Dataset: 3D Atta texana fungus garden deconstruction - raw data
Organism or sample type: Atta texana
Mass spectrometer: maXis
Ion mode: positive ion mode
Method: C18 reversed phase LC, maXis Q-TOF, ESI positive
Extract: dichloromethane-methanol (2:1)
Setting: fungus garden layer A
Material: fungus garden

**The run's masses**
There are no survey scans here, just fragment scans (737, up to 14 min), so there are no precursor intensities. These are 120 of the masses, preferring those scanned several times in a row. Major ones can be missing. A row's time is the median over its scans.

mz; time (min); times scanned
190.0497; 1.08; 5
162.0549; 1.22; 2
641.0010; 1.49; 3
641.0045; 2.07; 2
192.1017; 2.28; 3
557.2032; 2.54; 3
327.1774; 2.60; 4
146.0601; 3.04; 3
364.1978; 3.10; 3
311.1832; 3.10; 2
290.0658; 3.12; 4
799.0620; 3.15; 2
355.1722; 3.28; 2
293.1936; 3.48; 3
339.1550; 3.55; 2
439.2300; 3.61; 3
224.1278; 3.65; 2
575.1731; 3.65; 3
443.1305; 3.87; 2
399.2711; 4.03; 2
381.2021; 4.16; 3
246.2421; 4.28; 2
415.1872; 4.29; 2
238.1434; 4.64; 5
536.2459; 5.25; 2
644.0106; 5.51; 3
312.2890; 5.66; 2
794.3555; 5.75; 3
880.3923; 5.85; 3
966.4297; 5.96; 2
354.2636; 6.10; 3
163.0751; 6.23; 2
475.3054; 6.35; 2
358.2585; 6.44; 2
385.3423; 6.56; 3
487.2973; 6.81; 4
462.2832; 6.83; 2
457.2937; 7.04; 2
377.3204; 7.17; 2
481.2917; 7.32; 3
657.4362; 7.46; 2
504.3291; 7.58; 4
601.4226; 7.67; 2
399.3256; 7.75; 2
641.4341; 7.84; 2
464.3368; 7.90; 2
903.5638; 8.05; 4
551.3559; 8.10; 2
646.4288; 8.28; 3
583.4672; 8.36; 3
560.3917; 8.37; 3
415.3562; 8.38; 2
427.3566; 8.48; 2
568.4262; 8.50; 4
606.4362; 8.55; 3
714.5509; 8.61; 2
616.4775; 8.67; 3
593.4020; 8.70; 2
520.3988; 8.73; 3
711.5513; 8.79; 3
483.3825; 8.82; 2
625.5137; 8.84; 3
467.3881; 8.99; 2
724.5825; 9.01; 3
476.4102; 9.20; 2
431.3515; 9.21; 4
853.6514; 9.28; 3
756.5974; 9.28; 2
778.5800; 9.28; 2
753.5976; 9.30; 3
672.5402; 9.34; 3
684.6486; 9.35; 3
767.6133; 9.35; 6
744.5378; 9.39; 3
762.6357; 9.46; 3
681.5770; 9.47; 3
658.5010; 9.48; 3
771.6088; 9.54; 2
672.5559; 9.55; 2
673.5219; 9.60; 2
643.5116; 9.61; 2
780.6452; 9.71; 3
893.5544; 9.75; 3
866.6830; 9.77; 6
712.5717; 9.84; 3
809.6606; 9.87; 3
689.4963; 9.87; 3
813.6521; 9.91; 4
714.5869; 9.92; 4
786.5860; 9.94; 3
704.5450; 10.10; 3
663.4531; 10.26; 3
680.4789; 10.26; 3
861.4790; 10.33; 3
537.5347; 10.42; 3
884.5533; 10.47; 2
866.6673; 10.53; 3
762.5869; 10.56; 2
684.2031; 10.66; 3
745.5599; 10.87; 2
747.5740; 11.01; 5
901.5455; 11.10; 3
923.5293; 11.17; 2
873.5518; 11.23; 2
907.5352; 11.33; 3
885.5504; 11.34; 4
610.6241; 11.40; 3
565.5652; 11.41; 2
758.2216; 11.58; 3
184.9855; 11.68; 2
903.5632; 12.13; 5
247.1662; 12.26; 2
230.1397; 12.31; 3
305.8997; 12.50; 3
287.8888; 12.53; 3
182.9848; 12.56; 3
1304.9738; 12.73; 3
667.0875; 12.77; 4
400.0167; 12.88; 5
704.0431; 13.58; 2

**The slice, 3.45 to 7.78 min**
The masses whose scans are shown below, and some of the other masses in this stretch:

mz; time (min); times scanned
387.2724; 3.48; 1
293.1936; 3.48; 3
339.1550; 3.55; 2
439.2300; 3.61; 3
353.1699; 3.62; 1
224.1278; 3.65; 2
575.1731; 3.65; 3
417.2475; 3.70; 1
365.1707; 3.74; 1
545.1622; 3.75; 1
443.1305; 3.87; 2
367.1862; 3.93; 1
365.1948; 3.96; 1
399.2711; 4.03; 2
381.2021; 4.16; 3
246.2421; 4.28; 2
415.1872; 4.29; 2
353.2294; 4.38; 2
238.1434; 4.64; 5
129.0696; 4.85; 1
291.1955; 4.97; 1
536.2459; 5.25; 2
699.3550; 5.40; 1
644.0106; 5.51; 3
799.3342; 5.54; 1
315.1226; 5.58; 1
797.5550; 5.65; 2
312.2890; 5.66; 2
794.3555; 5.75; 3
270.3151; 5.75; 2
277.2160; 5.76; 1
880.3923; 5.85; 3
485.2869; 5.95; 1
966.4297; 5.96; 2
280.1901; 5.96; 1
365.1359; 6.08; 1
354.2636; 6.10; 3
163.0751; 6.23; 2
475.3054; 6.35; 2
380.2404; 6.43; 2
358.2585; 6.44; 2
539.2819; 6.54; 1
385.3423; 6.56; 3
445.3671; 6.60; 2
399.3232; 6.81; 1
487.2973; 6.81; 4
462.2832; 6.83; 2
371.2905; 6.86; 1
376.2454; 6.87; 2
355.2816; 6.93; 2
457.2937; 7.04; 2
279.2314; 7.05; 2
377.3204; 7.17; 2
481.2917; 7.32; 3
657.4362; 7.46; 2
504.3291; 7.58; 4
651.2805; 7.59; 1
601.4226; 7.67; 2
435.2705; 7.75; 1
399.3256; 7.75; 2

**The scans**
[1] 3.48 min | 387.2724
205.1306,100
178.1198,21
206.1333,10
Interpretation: Composition C20H36N4NaO2+; not identified further. (p = 0.98).
Assigned peaks:
- m/z 178.1198 C9H17NNaO+
- m/z 205.1306 C10H18N2NaO+ (loss of C10H18N2O)

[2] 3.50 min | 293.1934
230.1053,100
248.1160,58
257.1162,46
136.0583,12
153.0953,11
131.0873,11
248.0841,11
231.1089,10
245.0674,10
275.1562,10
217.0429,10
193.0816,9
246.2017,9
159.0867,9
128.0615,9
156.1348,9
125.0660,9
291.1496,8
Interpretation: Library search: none. Formula: undetermined.

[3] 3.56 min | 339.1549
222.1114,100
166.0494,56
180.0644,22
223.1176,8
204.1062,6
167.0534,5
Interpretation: Likely formula C16H22N2O6 ([M+H]+, ion C16H23N2O6+). (p = 0.74).
Assigned peaks:
- m/z 166.0494 C8H8NO3+ (loss of C8H15NO3)
- m/z 180.0644 C9H10NO3+ (loss of C7H13NO3)
- m/z 222.1114 C12H16NO3+ (loss of C4H7NO3)
Chance of each structure for C16H22N2O6 [M+H]+:
- 15% CC(C)CC(Nc1cc(C(=O)O)ccc1O)C(=O)NC(C)C(=O)O (in silico)
- 85% something else

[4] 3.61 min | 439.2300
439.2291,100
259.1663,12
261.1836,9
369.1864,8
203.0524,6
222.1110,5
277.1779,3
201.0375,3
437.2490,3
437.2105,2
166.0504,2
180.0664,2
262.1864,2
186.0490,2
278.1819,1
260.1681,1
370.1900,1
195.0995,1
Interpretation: Tentative composition C21H36NaO8+. (p = 0.88).
Assigned peaks:
- m/z 195.0995 C9H16NaO3+
- m/z 201.0375 C6H10NaO6+
- m/z 203.0524 C6H12NaO6+
- m/z 259.1663 C15H24NaO2+ (loss of C6H12O6)
- m/z 277.1779 C15H26NaO3+ (loss of C6H10O5)
- m/z 369.1864 C17H30NaO7+ (loss of C4H6O)
- m/z 439.2291 C21H36NaO8+ (precursor)

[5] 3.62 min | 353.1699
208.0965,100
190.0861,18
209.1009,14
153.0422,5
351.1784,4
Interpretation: Tentative composition C17H25N2O6+. (p = 0.68).
Assigned peaks:
- m/z 190.0861 C11H12NO2+ (loss of C6H13NO4)
- m/z 208.0965 C11H14NO3+ (loss of C6H11NO3)
Chance of each structure for C17H24N2O6 [M+H]+:
- 15% CC(C)C(NC(=O)C(Nc1cc(C(=O)O)ccc1O)C(C)C)C(=O)O (in silico)
- 85% something else

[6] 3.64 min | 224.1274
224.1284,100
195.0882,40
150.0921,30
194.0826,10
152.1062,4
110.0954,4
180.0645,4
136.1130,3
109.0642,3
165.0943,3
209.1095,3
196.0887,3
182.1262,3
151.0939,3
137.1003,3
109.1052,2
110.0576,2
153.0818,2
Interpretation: Tentative composition C12H18NO3+. This scan alone may not settle the call. (p = 0.81).
Assigned peaks:
- m/z 109.0642 C7H9O+ (loss of C5H9NO2)
- m/z 110.0954 C7H12N+ (loss of C5H6O3)
- m/z 150.0921 C9H12NO+ (loss of C3H6O2)
- m/z 152.1062 C9H14NO+ (loss of C3H4O2)
- m/z 180.0645 C9H10NO3+ (loss of C3H8)
- m/z 195.0882 C10H13NO3+•
- m/z 224.1284 C12H18NO3+ (precursor)

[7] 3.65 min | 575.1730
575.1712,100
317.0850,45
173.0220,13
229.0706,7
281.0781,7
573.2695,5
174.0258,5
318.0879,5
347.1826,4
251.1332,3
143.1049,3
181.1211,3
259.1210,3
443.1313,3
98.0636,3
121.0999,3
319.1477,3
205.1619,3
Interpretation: Likely formula C26H32O13 ([M+Na]+, ion C26H32NaO13+). This scan alone may not settle the call. (p = 0.92).
Assigned peaks:
- m/z 229.0706 C10H13O6+
- m/z 281.0781 C15H14NaO4+
- m/z 319.1477 C25H19+
- m/z 347.1826 C18H28NaO5+
- m/z 443.1313 C21H24NaO9+ (loss of C5H8O4)
- m/z 575.1712 C26H32NaO13+ (precursor)

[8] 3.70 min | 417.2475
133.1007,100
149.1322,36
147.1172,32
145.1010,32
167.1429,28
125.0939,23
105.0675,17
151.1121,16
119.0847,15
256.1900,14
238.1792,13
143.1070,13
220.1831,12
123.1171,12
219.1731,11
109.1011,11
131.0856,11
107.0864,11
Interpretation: Likely formula C21H36O8 ([M+H]+, ion C21H37O8+). (p = 0.82).
Assigned peaks:
- m/z 107.0864 C8H11+
- m/z 109.1011 C8H13+
- m/z 119.0847 C9H11+
- m/z 123.1171 C9H15+
- m/z 131.0856 C10H11+
- m/z 133.1007 C10H13+
- m/z 143.1070 C8H15O2+
- m/z 145.1010 C11H13+
- m/z 147.1172 C11H15+
- m/z 149.1322 C11H17+
- m/z 151.1121 C10H15O+
- m/z 167.1429 C11H19O+
- m/z 219.1731 C15H23O+ (loss of C6H14O7)
- m/z 220.1831 C15H24O+•

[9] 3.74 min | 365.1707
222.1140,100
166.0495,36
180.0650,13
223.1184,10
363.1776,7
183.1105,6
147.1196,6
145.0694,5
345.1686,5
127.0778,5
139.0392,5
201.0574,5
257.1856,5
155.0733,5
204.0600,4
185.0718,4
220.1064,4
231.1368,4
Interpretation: Tentative composition C18H25N2O6+. (p = 0.58).
Assigned peaks:
- m/z 139.0392 C7H7O3+
- m/z 166.0495 C8H8NO3+ (loss of C10H17NO3)
- m/z 180.0650 C9H10NO3+ (loss of C9H15NO3)
- m/z 222.1140 C15H14N2+•
- m/z 231.1368 C15H19O2+ (loss of C3H6N2O4)
Chance of each structure for C18H24N2O6 [M+H]+:
- 7% CC(NC(CCc1ccc(O)cc1)C(=O)O)C(=O)N1CCCC1C(=O)O
- 4% CC(NC(CCc1cccc(O)c1)C(=O)O)C(=O)N1CCCC1C(=O)O (in silico)
- 89% something else

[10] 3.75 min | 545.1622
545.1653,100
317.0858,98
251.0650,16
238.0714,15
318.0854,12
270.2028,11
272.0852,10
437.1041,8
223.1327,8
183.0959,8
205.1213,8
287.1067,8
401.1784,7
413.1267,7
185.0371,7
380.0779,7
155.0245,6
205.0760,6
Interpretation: Likely formula C25H30O12 ([M+Na]+, ion C25H30NaO12+). This scan alone may not settle the call. (p = 0.92).
Assigned peaks:
- m/z 205.1213 C13H17O2+
- m/z 223.1327 C13H19O3+
- m/z 287.1067 C20H15O2+
- m/z 317.0858 C13H17O9+
- m/z 318.0854 C18H15NaO4+•
- m/z 437.1041 C18H22NaO11+ (loss of C7H8O)
- m/z 545.1653 C25H30NaO12+ (precursor)

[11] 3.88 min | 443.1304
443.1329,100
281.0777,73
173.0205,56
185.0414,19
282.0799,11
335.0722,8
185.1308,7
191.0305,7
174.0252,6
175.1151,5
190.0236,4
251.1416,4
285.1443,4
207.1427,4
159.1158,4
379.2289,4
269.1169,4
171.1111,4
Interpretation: Likely formula C21H24O9 ([M+Na]+, ion C21H24NaO9+). (p = 0.80).
Assigned peaks:
- m/z 159.1158 C12H15+
- m/z 173.0205 C8H6NaO3+
- m/z 185.0414 C6H10NaO5+
- m/z 191.0305 C8H8NaO4+
- m/z 269.1169 C17H17O3+ (loss of C4H7NaO6)
- m/z 281.0777 C15H14NaO4+ (loss of C6H10O5)
- m/z 335.0722 C14H16NaO8+ (loss of C7H8O)
- m/z 443.1329 C21H24NaO9+ (precursor)

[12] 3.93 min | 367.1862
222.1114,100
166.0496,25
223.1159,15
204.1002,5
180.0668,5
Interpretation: Tentative composition C18H27N2O6+. This scan alone may not settle the call. (p = 0.84).
Assigned peaks:
- m/z 166.0496 C8H8NO3+
- m/z 222.1114 C12H16NO3+ (loss of C6H11NO3)

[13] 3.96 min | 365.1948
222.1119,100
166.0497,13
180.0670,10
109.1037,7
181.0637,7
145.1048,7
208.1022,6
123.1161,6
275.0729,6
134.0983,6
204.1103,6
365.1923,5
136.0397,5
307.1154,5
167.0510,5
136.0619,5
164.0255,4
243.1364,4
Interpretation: Tentative composition C18H30NaO6+. This scan alone may not settle the call.

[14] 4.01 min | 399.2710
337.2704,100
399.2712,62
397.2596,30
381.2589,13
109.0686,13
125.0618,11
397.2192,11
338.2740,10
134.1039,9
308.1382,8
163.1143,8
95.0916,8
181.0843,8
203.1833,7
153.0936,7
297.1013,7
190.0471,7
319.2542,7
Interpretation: Tentative composition C20H40NaO6+. (p = 0.77).
Assigned peaks:
- m/z 181.0843 C8H14NaO3+
- m/z 337.2704 C19H38NaO3+ (loss of CH2O3)
- m/z 381.2589 C20H38NaO5+ (loss of H2O)
- m/z 399.2712 C20H40NaO6+ (precursor)

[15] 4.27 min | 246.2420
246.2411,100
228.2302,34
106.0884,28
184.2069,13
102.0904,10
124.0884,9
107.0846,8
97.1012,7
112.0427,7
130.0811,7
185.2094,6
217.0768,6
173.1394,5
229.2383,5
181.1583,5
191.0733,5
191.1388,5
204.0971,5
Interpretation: Tentative composition C14H32NO2+.

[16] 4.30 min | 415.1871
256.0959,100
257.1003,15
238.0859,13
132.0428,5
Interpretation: Tentative composition C22H27N2O6+. (p = 0.68).
Assigned peaks:
- m/z 238.0859 C15H12NO2+ (loss of C7H15NO4)
- m/z 256.0959 C15H14NO3+ (loss of C7H13NO3)

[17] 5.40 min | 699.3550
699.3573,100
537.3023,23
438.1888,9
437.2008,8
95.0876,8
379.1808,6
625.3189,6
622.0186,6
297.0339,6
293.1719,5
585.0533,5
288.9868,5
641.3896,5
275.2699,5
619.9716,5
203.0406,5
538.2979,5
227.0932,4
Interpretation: Tentative composition C33H56NaO14+.

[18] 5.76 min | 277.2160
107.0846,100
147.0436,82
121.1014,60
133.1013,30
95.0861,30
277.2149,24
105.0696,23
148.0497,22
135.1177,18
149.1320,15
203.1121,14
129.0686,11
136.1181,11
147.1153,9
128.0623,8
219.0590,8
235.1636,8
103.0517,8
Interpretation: Composition C18H29O2+; not identified further. (p = 1.00).
Assigned peaks:
- m/z 95.0861 C7H11+ (loss of C11H18O2)
- m/z 105.0696 C8H9+ (loss of C10H20O2)
- m/z 107.0846 C8H11+ (loss of C10H18O2)
- m/z 121.1014 C9H13+ (loss of C9H16O2)
- m/z 133.1013 C10H13+ (loss of C8H16O2)
- m/z 135.1177 C10H15+ (loss of C8H14O2)
- m/z 149.1320 C11H17+ (loss of C7H12O2)
- m/z 277.2149 C18H29O2+ (precursor)

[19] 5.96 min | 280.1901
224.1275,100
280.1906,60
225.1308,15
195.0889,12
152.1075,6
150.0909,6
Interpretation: Likely formula C16H25NO3 ([M+H]+, ion C16H26NO3+). (p = 0.97).
Assigned peaks:
- m/z 150.0909 C9H12NO+ (loss of C7H14O2)
- m/z 152.1075 C9H14NO+ (loss of C7H12O2)
- m/z 195.0889 C10H13NO3+•
- m/z 224.1275 C12H18NO3+ (loss of C4H8)
- m/z 280.1906 C16H26NO3+ (precursor)

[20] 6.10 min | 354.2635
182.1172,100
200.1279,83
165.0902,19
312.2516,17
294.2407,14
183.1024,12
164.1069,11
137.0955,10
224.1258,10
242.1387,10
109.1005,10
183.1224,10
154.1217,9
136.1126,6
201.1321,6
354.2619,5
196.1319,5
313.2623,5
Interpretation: Composition C20H36NO4+; not identified further. (p = 1.00).
Assigned peaks:
- m/z 109.1005 C8H13+
- m/z 136.1126 C9H14N+
- m/z 137.0955 C9H13O+
- m/z 154.1217 C9H16NO+
- m/z 164.1069 C10H14NO+ (loss of C10H22O3)
- m/z 165.0902 C10H13O2+ (loss of C10H23NO2)
- m/z 182.1172 C10H16NO2+ (loss of C10H20O2)
- m/z 183.1024 C10H15O3+ (loss of C10H21NO)
- m/z 200.1279 C10H18NO3+ (loss of C10H18O)
- m/z 242.1387 C12H20NO4+ (loss of C8H16)
- m/z 312.2516 C18H34NO3+ (loss of C2H2O)
- m/z 354.2619 C20H36NO4+ (precursor)

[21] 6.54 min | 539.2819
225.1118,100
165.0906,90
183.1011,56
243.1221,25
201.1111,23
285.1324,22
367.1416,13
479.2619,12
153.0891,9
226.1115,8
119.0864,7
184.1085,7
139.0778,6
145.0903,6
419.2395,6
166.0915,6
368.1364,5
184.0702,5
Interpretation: Likely formula C26H44O10 ([M+Na]+, ion C26H44NaO10+). (p = 0.93). Class: Carboxylic acids and derivatives.
Assigned peaks:
- m/z 119.0864 C9H11+
- m/z 153.0891 C7H14NaO2+
- m/z 165.0906 C10H13O2+
- m/z 183.1011 C10H15O3+
- m/z 201.1111 C10H17O4+
- m/z 225.1118 C12H17O4+
- m/z 243.1221 C12H19O5+
- m/z 285.1324 C14H21O6+
- m/z 419.2395 C22H36NaO6+ (loss of C4H8O4)
- m/z 479.2619 C24H40NaO8+ (loss of C2H4O2)

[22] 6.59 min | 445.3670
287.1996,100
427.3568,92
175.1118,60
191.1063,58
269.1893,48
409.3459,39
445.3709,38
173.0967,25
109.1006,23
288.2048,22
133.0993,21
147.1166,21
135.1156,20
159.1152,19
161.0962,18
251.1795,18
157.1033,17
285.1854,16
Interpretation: Composition C29H49O3+; not identified further. (p = 1.00). Class: Steroids and steroid derivatives.
Assigned peaks:
- m/z 109.1006 C8H13+
- m/z 147.1166 C11H15+
- m/z 161.0962 C11H13O+
- m/z 173.0967 C12H13O+
- m/z 175.1118 C12H15O+
- m/z 191.1063 C12H15O2+
- m/z 287.1996 C19H27O2+ (loss of C10H22O)
- m/z 409.3459 C29H45O+ (loss of 2 H2O)
- m/z 427.3568 C29H47O2+ (loss of H2O)
- m/z 445.3709 C29H49O3+ (precursor)

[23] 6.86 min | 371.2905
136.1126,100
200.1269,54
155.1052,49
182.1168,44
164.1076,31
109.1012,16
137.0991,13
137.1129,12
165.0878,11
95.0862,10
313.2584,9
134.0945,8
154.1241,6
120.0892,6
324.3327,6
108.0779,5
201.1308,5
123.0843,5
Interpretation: Likely formula C20H35NO4 ([M+NH4]+, ion C20H39N2O4+). (p = 0.95). Class: Fatty Acyls.
Assigned peaks:
- m/z 95.0862 C7H11+
- m/z 109.1012 C8H13+
- m/z 136.1126 C9H14N+
- m/z 164.1076 C10H14NO+
- m/z 165.0878 C5H13N2O4+
- m/z 182.1168 C10H16NO2+ (loss of C10H23NO2)
- m/z 200.1269 C10H18NO3+ (loss of C10H21NO)

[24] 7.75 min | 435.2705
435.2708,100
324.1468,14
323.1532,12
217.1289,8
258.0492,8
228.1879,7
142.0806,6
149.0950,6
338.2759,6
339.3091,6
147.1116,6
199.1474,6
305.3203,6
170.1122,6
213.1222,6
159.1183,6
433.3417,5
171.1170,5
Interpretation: Tentative composition C23H40NaO6+. This scan alone may not settle the call.

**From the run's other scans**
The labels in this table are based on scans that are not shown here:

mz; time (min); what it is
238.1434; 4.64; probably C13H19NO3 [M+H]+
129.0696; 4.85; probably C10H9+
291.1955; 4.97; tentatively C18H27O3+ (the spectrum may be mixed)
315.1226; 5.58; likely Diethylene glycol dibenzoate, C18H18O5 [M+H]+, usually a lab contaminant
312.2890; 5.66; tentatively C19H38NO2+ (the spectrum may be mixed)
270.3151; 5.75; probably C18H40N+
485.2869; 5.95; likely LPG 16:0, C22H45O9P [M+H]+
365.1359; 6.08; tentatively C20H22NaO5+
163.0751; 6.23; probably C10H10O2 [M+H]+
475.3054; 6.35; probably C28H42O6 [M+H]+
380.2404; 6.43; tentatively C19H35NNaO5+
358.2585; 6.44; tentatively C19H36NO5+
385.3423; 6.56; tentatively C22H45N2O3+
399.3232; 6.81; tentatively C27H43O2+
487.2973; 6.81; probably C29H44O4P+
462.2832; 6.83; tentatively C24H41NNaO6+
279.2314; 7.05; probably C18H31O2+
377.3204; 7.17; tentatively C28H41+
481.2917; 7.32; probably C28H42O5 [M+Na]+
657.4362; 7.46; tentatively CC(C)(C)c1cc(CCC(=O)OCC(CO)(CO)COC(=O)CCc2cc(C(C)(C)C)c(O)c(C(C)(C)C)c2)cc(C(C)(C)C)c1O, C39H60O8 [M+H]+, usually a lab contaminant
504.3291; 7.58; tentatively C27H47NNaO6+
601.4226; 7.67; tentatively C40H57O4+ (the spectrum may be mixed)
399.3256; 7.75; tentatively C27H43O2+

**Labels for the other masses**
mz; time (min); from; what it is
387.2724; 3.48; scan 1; C20H36N4NaO2+
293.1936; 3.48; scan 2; unlabelled
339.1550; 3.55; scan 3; probably C16H22N2O6 [M+H]+
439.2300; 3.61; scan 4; tentatively C21H36NaO8+
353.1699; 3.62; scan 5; tentatively C17H25N2O6+
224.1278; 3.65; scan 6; tentatively C12H18NO3+
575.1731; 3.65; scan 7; probably C26H32O13 [M+Na]+
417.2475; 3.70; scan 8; probably C21H36O8 [M+H]+
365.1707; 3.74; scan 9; tentatively C18H25N2O6+
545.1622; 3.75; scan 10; probably C25H30O12 [M+Na]+
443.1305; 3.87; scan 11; probably C21H24O9 [M+Na]+
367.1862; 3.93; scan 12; tentatively C18H27N2O6+
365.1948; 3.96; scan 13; tentatively C18H30NaO6+
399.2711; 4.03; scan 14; tentatively C20H40NaO6+
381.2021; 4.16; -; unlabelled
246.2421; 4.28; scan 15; tentatively C14H32NO2+
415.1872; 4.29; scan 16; tentatively C22H27N2O6+
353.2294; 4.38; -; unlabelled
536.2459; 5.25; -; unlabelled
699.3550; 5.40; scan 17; tentatively C33H56NaO14+
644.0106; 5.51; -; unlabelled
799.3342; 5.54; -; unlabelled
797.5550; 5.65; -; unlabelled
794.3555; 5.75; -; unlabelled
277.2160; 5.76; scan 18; C18H29O2+
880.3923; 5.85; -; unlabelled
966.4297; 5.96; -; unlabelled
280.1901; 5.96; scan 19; probably C16H25NO3 [M+H]+
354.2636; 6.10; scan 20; C20H36NO4+
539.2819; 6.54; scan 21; probably C26H44O10 [M+Na]+
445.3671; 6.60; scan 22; C29H49O3+
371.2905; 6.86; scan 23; probably C20H35NO4 [M+NH4]+
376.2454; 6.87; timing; probably [M+Na]+ of the molecule that gives 371.2905 (C20H35NO4)
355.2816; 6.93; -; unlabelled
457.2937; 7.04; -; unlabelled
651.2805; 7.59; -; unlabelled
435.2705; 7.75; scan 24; tentatively C23H40NaO6+

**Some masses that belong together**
- At 6.86 min, 2 masses probably come from one molecule, C20H35NO4: 371.2905 [M+NH4]+ and 376.2454 [M+Na]+.